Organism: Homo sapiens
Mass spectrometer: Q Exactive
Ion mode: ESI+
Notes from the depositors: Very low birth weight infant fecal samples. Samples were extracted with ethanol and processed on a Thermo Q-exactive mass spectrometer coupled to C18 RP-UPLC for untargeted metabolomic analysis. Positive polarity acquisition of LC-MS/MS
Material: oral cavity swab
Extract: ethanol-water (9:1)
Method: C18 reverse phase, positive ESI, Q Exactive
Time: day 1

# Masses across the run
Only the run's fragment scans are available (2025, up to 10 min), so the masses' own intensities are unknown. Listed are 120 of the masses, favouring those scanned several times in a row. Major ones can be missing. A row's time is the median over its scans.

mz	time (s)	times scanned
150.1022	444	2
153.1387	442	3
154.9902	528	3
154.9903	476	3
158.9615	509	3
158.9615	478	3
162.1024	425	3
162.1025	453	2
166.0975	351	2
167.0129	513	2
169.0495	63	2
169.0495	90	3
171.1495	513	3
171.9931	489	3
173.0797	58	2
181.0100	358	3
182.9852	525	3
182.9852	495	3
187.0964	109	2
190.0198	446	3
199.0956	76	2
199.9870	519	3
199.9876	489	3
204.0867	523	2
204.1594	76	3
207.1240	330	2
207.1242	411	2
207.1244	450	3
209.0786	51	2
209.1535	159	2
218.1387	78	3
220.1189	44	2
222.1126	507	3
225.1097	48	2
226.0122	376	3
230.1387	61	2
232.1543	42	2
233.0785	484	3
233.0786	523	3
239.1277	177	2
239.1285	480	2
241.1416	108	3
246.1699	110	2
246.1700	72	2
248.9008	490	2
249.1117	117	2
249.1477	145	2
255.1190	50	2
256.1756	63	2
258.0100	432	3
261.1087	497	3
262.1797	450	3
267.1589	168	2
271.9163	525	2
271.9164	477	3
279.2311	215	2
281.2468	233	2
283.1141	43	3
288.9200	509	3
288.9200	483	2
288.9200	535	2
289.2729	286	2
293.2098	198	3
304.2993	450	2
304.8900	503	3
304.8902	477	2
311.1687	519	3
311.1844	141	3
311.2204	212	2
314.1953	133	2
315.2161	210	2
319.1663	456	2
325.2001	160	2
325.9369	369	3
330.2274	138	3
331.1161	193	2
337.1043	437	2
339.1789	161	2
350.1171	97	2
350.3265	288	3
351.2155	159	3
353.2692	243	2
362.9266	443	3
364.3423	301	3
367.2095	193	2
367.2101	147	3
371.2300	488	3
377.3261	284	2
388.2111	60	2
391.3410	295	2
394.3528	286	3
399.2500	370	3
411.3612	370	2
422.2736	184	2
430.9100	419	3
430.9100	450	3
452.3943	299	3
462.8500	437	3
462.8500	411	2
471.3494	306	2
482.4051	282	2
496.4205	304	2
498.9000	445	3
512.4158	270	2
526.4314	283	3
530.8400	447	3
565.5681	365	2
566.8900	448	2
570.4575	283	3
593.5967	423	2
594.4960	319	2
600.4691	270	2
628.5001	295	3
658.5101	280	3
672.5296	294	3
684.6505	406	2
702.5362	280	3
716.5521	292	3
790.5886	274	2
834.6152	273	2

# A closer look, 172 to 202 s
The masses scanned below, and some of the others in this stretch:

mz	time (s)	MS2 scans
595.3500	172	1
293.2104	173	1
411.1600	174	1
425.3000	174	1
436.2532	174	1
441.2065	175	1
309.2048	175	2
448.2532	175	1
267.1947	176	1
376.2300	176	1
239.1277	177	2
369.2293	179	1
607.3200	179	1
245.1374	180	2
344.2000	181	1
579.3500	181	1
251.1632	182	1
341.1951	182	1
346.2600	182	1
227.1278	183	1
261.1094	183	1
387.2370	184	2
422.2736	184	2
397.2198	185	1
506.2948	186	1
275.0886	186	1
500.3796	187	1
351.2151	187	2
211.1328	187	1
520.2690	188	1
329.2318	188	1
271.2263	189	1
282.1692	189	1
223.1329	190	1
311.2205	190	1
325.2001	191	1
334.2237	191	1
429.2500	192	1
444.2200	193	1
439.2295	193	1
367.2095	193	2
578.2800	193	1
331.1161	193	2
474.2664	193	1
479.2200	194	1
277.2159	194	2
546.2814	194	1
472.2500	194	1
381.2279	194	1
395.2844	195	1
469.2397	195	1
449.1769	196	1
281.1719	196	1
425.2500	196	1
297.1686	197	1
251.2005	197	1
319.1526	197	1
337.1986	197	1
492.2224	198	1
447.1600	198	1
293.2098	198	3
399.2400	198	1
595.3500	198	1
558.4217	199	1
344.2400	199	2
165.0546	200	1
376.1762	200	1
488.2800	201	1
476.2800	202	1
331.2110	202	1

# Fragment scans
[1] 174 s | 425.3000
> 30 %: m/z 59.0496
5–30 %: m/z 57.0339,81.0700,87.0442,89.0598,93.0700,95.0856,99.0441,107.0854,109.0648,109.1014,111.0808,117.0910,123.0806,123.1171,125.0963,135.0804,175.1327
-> By mass alone: 135.0804 C9H11O+, 125.0963 C8H13O+, 123.1171 C9H15+, 123.0806 C8H11O+, 117.0910 C6H13O2+, 111.0808 C7H11O+, 109.1014 C8H13+, 109.0648 C7H9O+, 107.0854 C8H11+, 99.0441 C5H7O2+, 95.0856 C7H11+, 93.0700 C7H9+, 89.0598 C4H9O2+, 87.0442 C4H7O2+, 81.0700 C6H9+, 59.0496 C3H7O+, 57.0339 C3H5O+.

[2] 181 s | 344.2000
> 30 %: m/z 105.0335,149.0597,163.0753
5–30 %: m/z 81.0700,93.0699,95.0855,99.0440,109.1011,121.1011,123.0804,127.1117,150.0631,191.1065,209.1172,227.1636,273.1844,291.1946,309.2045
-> By mass alone: 127.1117 C8H15O+, 123.0804 C8H11O+, 121.1011 C9H13+, 109.1011 C8H13+, 99.0440 C5H7O2+, 95.0855 C7H11+, 93.0699 C7H9+, 81.0700 C6H9+. Tentative formulas, best first: C16H30N3O3S+ 0.48.

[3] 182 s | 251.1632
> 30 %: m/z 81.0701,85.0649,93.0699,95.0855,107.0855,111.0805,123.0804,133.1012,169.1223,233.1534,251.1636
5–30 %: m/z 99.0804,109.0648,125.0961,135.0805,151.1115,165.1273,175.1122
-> Composition C15H23O3+; not identified further. Estimated probability 1.00.
Peak assignments: m/z 81.0701 C6H9+; m/z 85.0649 C5H9O+; m/z 93.0699 C7H9+; m/z 95.0855 C7H11+; m/z 99.0804 C6H11O+; m/z 107.0855 C8H11+; m/z 109.0648 C7H9O+; m/z 111.0805 C7H11O+; m/z 123.0804 C8H11O+; m/z 125.0961 C8H13O+; m/z 133.1012 C10H13+; m/z 135.0805 C9H11O+; m/z 151.1115 C10H15O+; m/z 165.1273 C11H17O+ (C4H6O2 lost); m/z 169.1223 C10H17O2+ (C5H6O lost); m/z 175.1122 C12H15O+ (C3H8O2 lost); m/z 233.1534 C15H21O2+ (H2O lost); m/z 251.1636 precursor

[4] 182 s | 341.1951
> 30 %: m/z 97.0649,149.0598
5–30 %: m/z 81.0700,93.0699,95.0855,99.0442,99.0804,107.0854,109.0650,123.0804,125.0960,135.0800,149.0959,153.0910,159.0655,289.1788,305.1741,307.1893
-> Composition C18H29O6+; not identified further. Estimated probability 0.96.
Peak assignments: m/z 81.0700 C6H9+; m/z 93.0699 C7H9+; m/z 95.0855 C7H11+; m/z 97.0649 C6H9O+; m/z 99.0442 C5H7O2+; m/z 99.0804 C6H11O+; m/z 107.0854 C8H11+; m/z 109.0650 C7H9O+; m/z 123.0804 C8H11O+; m/z 125.0960 C8H13O+; m/z 135.0800 C9H11O+; m/z 149.0598 C9H9O2+; m/z 149.0959 C10H13O+; m/z 153.0910 C9H13O2+; m/z 159.0655 C7H11O4+; m/z 305.1741 C18H25O4+ (2 H2O lost)

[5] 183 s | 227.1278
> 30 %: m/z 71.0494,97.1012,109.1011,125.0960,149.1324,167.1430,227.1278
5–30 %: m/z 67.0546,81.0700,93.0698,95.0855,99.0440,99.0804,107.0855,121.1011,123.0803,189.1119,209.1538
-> Composition C12H19O4+; not identified further. May be an in-source fragment. Estimated probability 0.99.
Peak assignments: m/z 67.0546 C5H7+; m/z 71.0494 C4H7O+; m/z 81.0700 C6H9+; m/z 93.0698 C7H9+; m/z 95.0855 C7H11+; m/z 97.1012 C7H13+; m/z 99.0440 C5H7O2+; m/z 99.0804 C6H11O+; m/z 107.0855 C8H11+; m/z 109.1011 C8H13+; m/z 121.1011 C9H13+; m/z 123.0803 C8H11O+; m/z 125.0960 C8H13O+; m/z 149.1324 C11H17+ (CH2O4 lost); m/z 189.1119 C9H17O4+ (C3H2 lost); m/z 227.1278 precursor

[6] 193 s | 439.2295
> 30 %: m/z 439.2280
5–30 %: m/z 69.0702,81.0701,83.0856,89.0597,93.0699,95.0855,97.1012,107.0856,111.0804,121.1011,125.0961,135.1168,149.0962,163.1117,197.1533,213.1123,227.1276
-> Ion C21H36NaO8+, likely [M+Na]+ of C21H36O8; structure open. A better scan would help confirm this. Estimated probability 0.90.
Peak assignments: m/z 69.0702 C5H9+; m/z 81.0701 C6H9+; m/z 83.0856 C6H11+; m/z 89.0597 C4H9O2+; m/z 93.0699 C7H9+; m/z 95.0855 C7H11+; m/z 97.1012 C7H13+; m/z 107.0856 C8H11+; m/z 111.0804 C7H11O+; m/z 121.1011 C9H13+; m/z 125.0961 C8H13O+; m/z 135.1168 C10H15+; m/z 149.0962 C10H13O+; m/z 163.1117 C11H15O+; m/z 197.1533 C12H21O2+; m/z 213.1123 C11H17O4+; m/z 227.1276 C12H19O4+; m/z 439.2280 precursor

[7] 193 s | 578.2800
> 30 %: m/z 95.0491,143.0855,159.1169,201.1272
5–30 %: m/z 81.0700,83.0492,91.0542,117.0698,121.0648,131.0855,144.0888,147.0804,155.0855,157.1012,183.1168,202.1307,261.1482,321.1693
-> Ion C26H44NO13+, likely [M+NH4]+ of C26H40O13; structure open. Estimated probability 0.88.
Peak assignments: m/z 81.0700 C6H9+; m/z 83.0492 C5H7O+; m/z 91.0542 C7H7+; m/z 95.0491 C6H7O+; m/z 117.0698 C9H9+; m/z 121.0648 C8H9O+; m/z 131.0855 C10H11+; m/z 143.0855 C11H11+; m/z 147.0804 C10H11O+; m/z 155.0855 C12H11+; m/z 157.1012 C12H13+; m/z 159.1169 C12H15+; m/z 183.1168 C14H15+; m/z 201.1272 C14H17O+; m/z 261.1482 C16H21O3+; m/z 321.1693 C18H25O5+

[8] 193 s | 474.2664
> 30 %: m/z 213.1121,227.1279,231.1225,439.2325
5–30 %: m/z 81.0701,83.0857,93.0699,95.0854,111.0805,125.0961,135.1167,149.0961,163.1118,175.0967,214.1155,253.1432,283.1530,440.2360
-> By mass alone: 163.1118 C11H15O+, 149.0961 C10H13O+, 135.1167 C10H15+, 125.0961 C8H13O+, 111.0805 C7H11O+, 95.0854 C7H11+, 93.0699 C7H9+, 83.0857 C6H11+, 81.0701 C6H9+.

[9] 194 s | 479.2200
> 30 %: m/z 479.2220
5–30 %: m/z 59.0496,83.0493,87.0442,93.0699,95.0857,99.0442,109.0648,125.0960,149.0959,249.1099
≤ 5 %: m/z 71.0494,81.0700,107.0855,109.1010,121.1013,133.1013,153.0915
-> By mass alone: 153.0915 C9H13O2+, 133.1013 C10H13+, 125.0960 C8H13O+, 121.1013 C9H13+, 109.1010 C8H13+, 109.0648 C7H9O+, 107.0855 C8H11+, 99.0442 C5H7O2+, 95.0857 C7H11+, 93.0699 C7H9+, 87.0442 C4H7O2+, 83.0493 C5H7O+, 81.0700 C6H9+, 71.0494 C4H7O+, 59.0496 C3H7O+. Tentative formulas, best first: C32H31O4+ 0.12.

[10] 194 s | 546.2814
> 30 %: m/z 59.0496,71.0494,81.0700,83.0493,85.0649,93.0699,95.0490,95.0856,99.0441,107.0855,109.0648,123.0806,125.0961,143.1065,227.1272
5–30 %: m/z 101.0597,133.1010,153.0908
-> By mass alone: 133.1010 C10H13+, 125.0961 C8H13O+, 123.0806 C8H11O+, 109.0648 C7H9O+, 107.0855 C8H11+, 101.0597 C5H9O2+, 99.0441 C5H7O2+, 95.0856 C7H11+, 93.0699 C7H9+, 85.0649 C5H9O+, 83.0493 C5H7O+, 81.0700 C6H9+, 71.0494 C4H7O+, 59.0496 C3H7O+. Tentative formulas, best first: C26H45NO9P+ 0.36; C28H40N3O8+ 0.26.

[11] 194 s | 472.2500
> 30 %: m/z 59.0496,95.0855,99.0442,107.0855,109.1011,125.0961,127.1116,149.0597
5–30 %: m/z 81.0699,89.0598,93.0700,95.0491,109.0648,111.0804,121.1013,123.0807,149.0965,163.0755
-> Tentative composition C21H39NNaO9+. This ion alone may not settle the call. Estimated probability 0.79.
Peak assignments: m/z 59.0496 C3H7O+; m/z 81.0699 C6H9+; m/z 89.0598 C4H9O2+; m/z 93.0700 C7H9+; m/z 95.0491 C6H7O+; m/z 95.0855 C7H11+; m/z 99.0442 C5H7O2+; m/z 107.0855 C8H11+; m/z 109.0648 C7H9O+; m/z 109.1011 C8H13+; m/z 111.0804 C7H11O+; m/z 121.1013 C9H13+; m/z 123.0807 C8H11O+; m/z 125.0961 C8H13O+; m/z 127.1116 C8H15O+; m/z 149.0597 C9H9O2+; m/z 149.0965 C10H13O+; m/z 163.0755 C10H11O2+

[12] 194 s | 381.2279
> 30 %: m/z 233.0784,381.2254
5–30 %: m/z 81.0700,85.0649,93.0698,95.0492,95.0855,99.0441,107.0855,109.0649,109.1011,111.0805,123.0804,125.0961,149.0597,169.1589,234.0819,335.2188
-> Composition C21H33O6+; not identified further. A better scan would help confirm this.

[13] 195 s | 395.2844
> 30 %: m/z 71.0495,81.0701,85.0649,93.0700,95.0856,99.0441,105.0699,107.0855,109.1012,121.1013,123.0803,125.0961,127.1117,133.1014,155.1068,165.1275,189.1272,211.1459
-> By mass alone: 165.1275 C11H17O+, 155.1068 C9H15O2+, 133.1014 C10H13+, 127.1117 C8H15O+, 125.0961 C8H13O+, 121.1013 C9H13+, 109.1012 C8H13+, 107.0855 C8H11+, 105.0699 C8H9+, 99.0441 C5H7O2+, 95.0856 C7H11+, 93.0700 C7H9+, 85.0649 C5H9O+, 81.0701 C6H9+, 71.0495 C4H7O+.

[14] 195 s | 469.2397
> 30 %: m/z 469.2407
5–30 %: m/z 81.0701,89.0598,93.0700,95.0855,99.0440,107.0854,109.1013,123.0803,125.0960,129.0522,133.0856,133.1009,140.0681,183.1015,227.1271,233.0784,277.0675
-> Ion C22H38NaO9+, likely [M+Na]+ of C22H38O9; structure open. A better scan would help confirm this. Estimated probability 0.86.
Peak assignments: m/z 81.0701 C6H9+; m/z 89.0598 C4H9O2+; m/z 93.0700 C7H9+; m/z 95.0855 C7H11+; m/z 99.0440 C5H7O2+; m/z 107.0854 C8H11+; m/z 109.1013 C8H13+; m/z 123.0803 C8H11O+; m/z 125.0960 C8H13O+; m/z 129.0522 C4H10NaO3+; m/z 133.0856 C6H13O3+; m/z 133.1009 C10H13+; m/z 183.1015 C10H15O3+; m/z 227.1271 C12H19O4+; m/z 233.0784 C11H14NaO4+; m/z 469.2407 precursor

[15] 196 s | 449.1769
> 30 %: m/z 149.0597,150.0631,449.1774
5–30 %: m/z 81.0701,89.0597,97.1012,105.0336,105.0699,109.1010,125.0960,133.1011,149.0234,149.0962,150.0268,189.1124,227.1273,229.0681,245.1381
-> Tentative composition C21H30NaO9+. Estimated probability 0.56.
Peak assignments: m/z 81.0701 C6H9+; m/z 89.0597 C4H9O2+; m/z 97.1012 C7H13+; m/z 105.0336 C7H5O+; m/z 105.0699 C8H9+; m/z 109.1010 C8H13+; m/z 125.0960 C8H13O+; m/z 133.1011 C10H13+; m/z 149.0234 C8H5O3+; m/z 149.0597 C9H9O2+; m/z 149.0962 C10H13O+; m/z 189.1124 C9H17O4+; m/z 227.1273 C12H19O4+; m/z 229.0681 C8H14NaO6+; m/z 245.1381 C12H21O5+; m/z 449.1774 precursor

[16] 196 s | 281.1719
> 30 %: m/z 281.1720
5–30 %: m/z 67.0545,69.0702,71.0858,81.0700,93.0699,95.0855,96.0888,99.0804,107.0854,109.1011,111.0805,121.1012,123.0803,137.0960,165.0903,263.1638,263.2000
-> Ion C14H26NaO4+, likely [M+Na]+ of C14H26O4; structure open. A better scan would help confirm this. Estimated probability 0.70.
Peak assignments: m/z 67.0545 C5H7+; m/z 69.0702 C5H9+; m/z 71.0858 C5H11+; m/z 81.0700 C6H9+; m/z 93.0699 C7H9+; m/z 95.0855 C7H11+; m/z 99.0804 C6H11O+; m/z 107.0854 C8H11+; m/z 109.1011 C8H13+; m/z 111.0805 C7H11O+; m/z 121.1012 C9H13+; m/z 123.0803 C8H11O+; m/z 137.0960 C9H13O+; m/z 281.1720 precursor
Possible structures for C14H26O4 [M+Na]+ (probability): Tetradecanedioic acid, O=C(O)CCCCCCCCCCCCC(=O)O, p=14%; something else, p=86%

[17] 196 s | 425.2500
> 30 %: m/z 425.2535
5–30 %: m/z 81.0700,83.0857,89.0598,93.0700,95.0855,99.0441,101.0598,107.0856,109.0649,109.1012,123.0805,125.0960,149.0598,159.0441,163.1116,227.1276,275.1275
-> Tentative composition C21H38NaO7+. A better scan would help confirm this. Estimated probability 0.70.
Peak assignments: m/z 81.0700 C6H9+; m/z 83.0857 C6H11+; m/z 89.0598 C4H9O2+; m/z 93.0700 C7H9+; m/z 95.0855 C7H11+; m/z 99.0441 C5H7O2+; m/z 101.0598 C5H9O2+; m/z 107.0856 C8H11+; m/z 109.0649 C7H9O+; m/z 109.1012 C8H13+; m/z 123.0805 C8H11O+; m/z 125.0960 C8H13O+; m/z 149.0598 C9H9O2+; m/z 159.0441 C10H7O2+; m/z 163.1116 C11H15O+; m/z 227.1276 C12H19O4+; m/z 425.2535 precursor

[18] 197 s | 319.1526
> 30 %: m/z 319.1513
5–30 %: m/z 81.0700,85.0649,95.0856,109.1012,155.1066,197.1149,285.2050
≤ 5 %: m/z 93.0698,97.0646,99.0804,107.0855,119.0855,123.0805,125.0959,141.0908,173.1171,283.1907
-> By mass alone: 155.1066 C9H15O2+, 123.0805 C8H11O+, 119.0855 C9H11+, 109.1012 C8H13+, 107.0855 C8H11+, 99.0804 C6H11O+, 95.0856 C7H11+, 93.0698 C7H9+, 85.0649 C5H9O+, 81.0700 C6H9+.

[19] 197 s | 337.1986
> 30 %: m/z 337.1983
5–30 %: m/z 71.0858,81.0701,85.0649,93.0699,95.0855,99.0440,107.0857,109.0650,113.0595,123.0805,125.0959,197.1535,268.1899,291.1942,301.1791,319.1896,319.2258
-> Tentative composition C17H30NaO5+. This ion alone may not settle the call. Estimated probability 0.87.
Peak assignments: m/z 71.0858 C5H11+; m/z 81.0701 C6H9+; m/z 85.0649 C5H9O+; m/z 93.0699 C7H9+; m/z 95.0855 C7H11+; m/z 99.0440 C5H7O2+; m/z 107.0857 C8H11+; m/z 109.0650 C7H9O+; m/z 113.0595 C6H9O2+; m/z 123.0805 C8H11O+; m/z 125.0959 C8H13O+; m/z 197.1535 C12H21O2+; m/z 291.1942 C16H28NaO3+ (CH2O2 lost); m/z 319.1896 C17H28NaO4+ (H2O lost); m/z 337.1983 precursor

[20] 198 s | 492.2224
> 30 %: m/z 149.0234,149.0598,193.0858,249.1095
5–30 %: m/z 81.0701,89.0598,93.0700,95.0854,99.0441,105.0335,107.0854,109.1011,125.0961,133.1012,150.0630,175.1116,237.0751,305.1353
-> Ion C25H34NO9+, likely [M+NH4]+ of C25H30O9; structure open. A better scan would help confirm this. Estimated probability 0.76.
Peak assignments: m/z 81.0701 C6H9+; m/z 89.0598 C4H9O2+; m/z 93.0700 C7H9+; m/z 95.0854 C7H11+; m/z 99.0441 C5H7O2+; m/z 105.0335 C7H5O+; m/z 107.0854 C8H11+; m/z 109.1011 C8H13+; m/z 125.0961 C8H13O+; m/z 133.1012 C10H13+; m/z 149.0234 C8H5O3+; m/z 149.0598 C9H9O2+; m/z 175.1116 C12H15O+; m/z 193.0858 C11H13O3+; m/z 237.0751 C12H13O5+

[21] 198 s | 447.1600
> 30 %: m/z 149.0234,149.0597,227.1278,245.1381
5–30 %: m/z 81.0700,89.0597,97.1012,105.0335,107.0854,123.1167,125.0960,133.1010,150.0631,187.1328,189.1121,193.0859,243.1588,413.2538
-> Tentative formulas, best first: C18H27N2O11+ 0.59. Top candidate: [M+H]+ of C18H26N2O11. If C18H27N2O11+: assigned product ions: 245.1381 C12H21O5+, 243.1588 C13H23O4+, 227.1278 C12H19O4+, 193.0859 C11H13O3+, 189.1121 C9H17O4+, 187.1328 C10H19O3+, 149.0597 C9H9O2+, 149.0234 C8H5O3+, 133.1010 C10H13+, 125.0960 C8H13O+, 123.1167 C9H15+, 107.0854 C8H11+, 105.0335 C7H5O+, 97.1012 C7H13+, 89.0597 C4H9O2+, 81.0700 C6H9+.

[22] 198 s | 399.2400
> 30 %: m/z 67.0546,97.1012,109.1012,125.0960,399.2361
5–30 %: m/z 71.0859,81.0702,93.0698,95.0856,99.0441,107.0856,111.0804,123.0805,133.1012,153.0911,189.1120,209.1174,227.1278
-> Ion C21H35O7+, likely [M+H]+ of C21H34O7; structure open. Estimated probability 0.84.
Peak assignments: m/z 67.0546 C5H7+; m/z 71.0859 C5H11+; m/z 81.0702 C6H9+; m/z 93.0698 C7H9+; m/z 95.0856 C7H11+; m/z 97.1012 C7H13+; m/z 99.0441 C5H7O2+; m/z 107.0856 C8H11+; m/z 109.1012 C8H13+; m/z 111.0804 C7H11O+; m/z 123.0805 C8H11O+; m/z 125.0960 C8H13O+; m/z 133.1012 C10H13+; m/z 153.0911 C9H13O2+; m/z 189.1120 C9H17O4+; m/z 209.1174 C12H17O3+; m/z 227.1278 C12H19O4+; m/z 399.2361 precursor

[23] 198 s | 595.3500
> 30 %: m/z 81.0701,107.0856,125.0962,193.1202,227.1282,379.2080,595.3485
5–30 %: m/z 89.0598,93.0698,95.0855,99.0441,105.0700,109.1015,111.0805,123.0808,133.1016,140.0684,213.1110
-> By mass alone: 133.1016 C10H13+, 125.0962 C8H13O+, 123.0808 C8H11O+, 111.0805 C7H11O+, 109.1015 C8H13+, 107.0856 C8H11+, 105.0700 C8H9+, 99.0441 C5H7O2+, 95.0855 C7H11+, 93.0698 C7H9+, 89.0598 C4H9O2+, 81.0701 C6H9+.

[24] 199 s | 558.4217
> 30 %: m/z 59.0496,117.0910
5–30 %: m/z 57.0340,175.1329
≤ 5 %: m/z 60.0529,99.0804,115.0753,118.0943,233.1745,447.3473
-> Likely PPG (9), CC(O)COC(C)COC(C)COC(C)COC(C)COC(C)COC(C)COC(C)COC(C)CO (C27H56O10, [M+NH4]+). Estimated probability 0.90. Class: Organooxygen compounds.
Peak assignments: m/z 57.0340 C3H5O+; m/z 59.0496 C3H7O+; m/z 117.0910 C6H13O2+; m/z 175.1329 C9H19O3+; m/z 233.1745 C12H25O4+
Possible structures for C27H56O10 [M+NH4]+ (probability): PPG (9), CC(O)COC(C)COC(C)COC(C)COC(C)COC(C)COC(C)COC(C)COC(C)CO, p=90%; something else, p=10%

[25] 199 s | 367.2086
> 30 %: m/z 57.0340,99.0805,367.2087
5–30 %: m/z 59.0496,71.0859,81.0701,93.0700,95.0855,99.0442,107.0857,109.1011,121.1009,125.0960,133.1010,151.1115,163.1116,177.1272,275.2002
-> Tentative composition C18H32NaO6+. This ion alone may not settle the call. Estimated probability 0.73.
Peak assignments: m/z 57.0340 C3H5O+; m/z 59.0496 C3H7O+; m/z 71.0859 C5H11+; m/z 81.0701 C6H9+; m/z 93.0700 C7H9+; m/z 95.0855 C7H11+; m/z 99.0442 C5H7O2+; m/z 99.0805 C6H11O+; m/z 107.0857 C8H11+; m/z 109.1011 C8H13+; m/z 121.1009 C9H13+; m/z 125.0960 C8H13O+; m/z 133.1010 C10H13+; m/z 151.1115 C10H15O+; m/z 163.1116 C11H15O+; m/z 177.1272 C12H17O+; m/z 275.2002 C18H27O2+; m/z 367.2087 precursor

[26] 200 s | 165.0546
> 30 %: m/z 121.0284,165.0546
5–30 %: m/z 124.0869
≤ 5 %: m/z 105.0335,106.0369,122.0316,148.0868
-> Tentative composition C9H9O3+. Estimated probability 0.67.
Peak assignments: m/z 105.0335 C7H5O+ (C2H4O2 lost); m/z 121.0284 C7H5O2+ (C2H4O lost); m/z 165.0546 precursor

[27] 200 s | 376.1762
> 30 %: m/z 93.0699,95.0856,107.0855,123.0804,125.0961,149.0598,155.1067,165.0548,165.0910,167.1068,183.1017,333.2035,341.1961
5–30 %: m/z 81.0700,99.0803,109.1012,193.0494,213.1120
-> Tentative composition C20H26NO6+. A better scan would help confirm this. Estimated probability 0.79.
Peak assignments: m/z 81.0700 C6H9+; m/z 93.0699 C7H9+; m/z 95.0856 C7H11+; m/z 99.0803 C6H11O+; m/z 107.0855 C8H11+; m/z 109.1012 C8H13+; m/z 123.0804 C8H11O+; m/z 125.0961 C8H13O+; m/z 149.0598 C9H9O2+; m/z 155.1067 C9H15O2+; m/z 165.0548 C9H9O3+; m/z 165.0910 C10H13O2+; m/z 167.1068 C10H15O2+; m/z 183.1017 C10H15O3+; m/z 193.0494 C10H9O4+; m/z 213.1120 C11H17O4+

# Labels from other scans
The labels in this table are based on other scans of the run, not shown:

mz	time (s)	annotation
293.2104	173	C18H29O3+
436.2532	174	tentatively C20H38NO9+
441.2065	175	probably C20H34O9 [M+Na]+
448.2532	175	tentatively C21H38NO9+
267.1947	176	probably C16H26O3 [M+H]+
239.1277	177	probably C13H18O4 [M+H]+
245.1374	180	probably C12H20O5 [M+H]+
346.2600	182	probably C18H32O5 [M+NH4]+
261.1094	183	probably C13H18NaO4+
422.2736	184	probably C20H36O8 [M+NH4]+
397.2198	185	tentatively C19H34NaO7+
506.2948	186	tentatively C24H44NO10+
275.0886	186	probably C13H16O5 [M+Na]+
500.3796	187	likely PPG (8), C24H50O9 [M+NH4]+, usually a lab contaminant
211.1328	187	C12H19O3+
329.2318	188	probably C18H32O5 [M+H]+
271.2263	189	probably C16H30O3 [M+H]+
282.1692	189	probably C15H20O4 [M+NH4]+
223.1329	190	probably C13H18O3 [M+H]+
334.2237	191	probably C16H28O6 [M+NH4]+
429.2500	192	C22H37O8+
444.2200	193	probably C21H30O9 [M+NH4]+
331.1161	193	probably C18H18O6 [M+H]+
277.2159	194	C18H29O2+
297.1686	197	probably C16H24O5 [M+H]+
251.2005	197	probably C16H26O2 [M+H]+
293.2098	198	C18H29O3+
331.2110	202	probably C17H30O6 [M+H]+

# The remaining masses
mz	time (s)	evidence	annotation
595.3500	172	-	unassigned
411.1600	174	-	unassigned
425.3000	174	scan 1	unassigned
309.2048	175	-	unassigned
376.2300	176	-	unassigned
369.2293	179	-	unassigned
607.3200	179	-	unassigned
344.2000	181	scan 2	unassigned
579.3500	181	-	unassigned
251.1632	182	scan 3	C15H23O3+
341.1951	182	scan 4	C18H29O6+
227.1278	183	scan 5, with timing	probably [M+H-H2O]+ of the molecule that gives 245.1374 (C12H20O5)
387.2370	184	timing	probably [M+H-H2O]+ of the molecule that gives 422.2736 (C20H36O8)
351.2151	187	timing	probably [M+Na]+ of the molecule that gives 346.2600 (C18H32O5)
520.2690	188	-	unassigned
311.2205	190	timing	probably [M+H-H2O]+ of the molecule that gives 329.2318 (C18H32O5)
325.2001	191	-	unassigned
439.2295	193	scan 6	probably C21H36O8 [M+Na]+
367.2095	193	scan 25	tentatively C18H32NaO6+
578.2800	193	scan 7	probably C26H40O13 [M+NH4]+
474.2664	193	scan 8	unassigned
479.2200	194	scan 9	unassigned
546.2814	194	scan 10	unassigned
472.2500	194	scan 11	tentatively C21H39NNaO9+
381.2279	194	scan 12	probably C21H33O6+
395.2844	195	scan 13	unassigned
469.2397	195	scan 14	probably C22H38O9 [M+Na]+
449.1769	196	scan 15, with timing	probably [M+Na]+ of the molecule that gives 444.2200 (C21H30O9)
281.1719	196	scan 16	probably C14H26O4 [M+Na]+
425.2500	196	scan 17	tentatively C21H38NaO7+
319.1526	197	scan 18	unassigned
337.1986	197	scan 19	tentatively C17H30NaO5+
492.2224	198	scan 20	probably C25H30O9 [M+NH4]+
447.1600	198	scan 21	unassigned
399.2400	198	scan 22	probably C21H34O7 [M+H]+
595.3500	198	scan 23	unassigned
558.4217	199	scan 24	likely PPG (9), C27H56O10 [M+NH4]+, usually a lab contaminant
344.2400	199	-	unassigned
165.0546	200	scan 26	tentatively C9H9O3+
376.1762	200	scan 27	tentatively C20H26NO6+
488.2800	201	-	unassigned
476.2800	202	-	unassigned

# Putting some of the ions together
- At 180 s, 2 masses probably come from one molecule, C12H20O5: 245.1374 [M+H]+ and 227.1278 [M+H-H2O]+.
- At 182 s, 2 masses probably come from one molecule, C18H32O5: 346.2600 [M+NH4]+ and 351.2151 [M+Na]+.
- At 184 s, 2 masses probably come from one molecule, C20H36O8: 422.2736 [M+NH4]+ and 387.2370 [M+H-H2O]+.
- At 188 s, 2 masses probably come from one molecule, C18H32O5: 329.2318 [M+H]+ and 311.2205 [M+H-H2O]+.
- At 193 s, 2 masses probably come from one molecule, C21H30O9: 444.2200 [M+NH4]+ and 449.1769 [M+Na]+.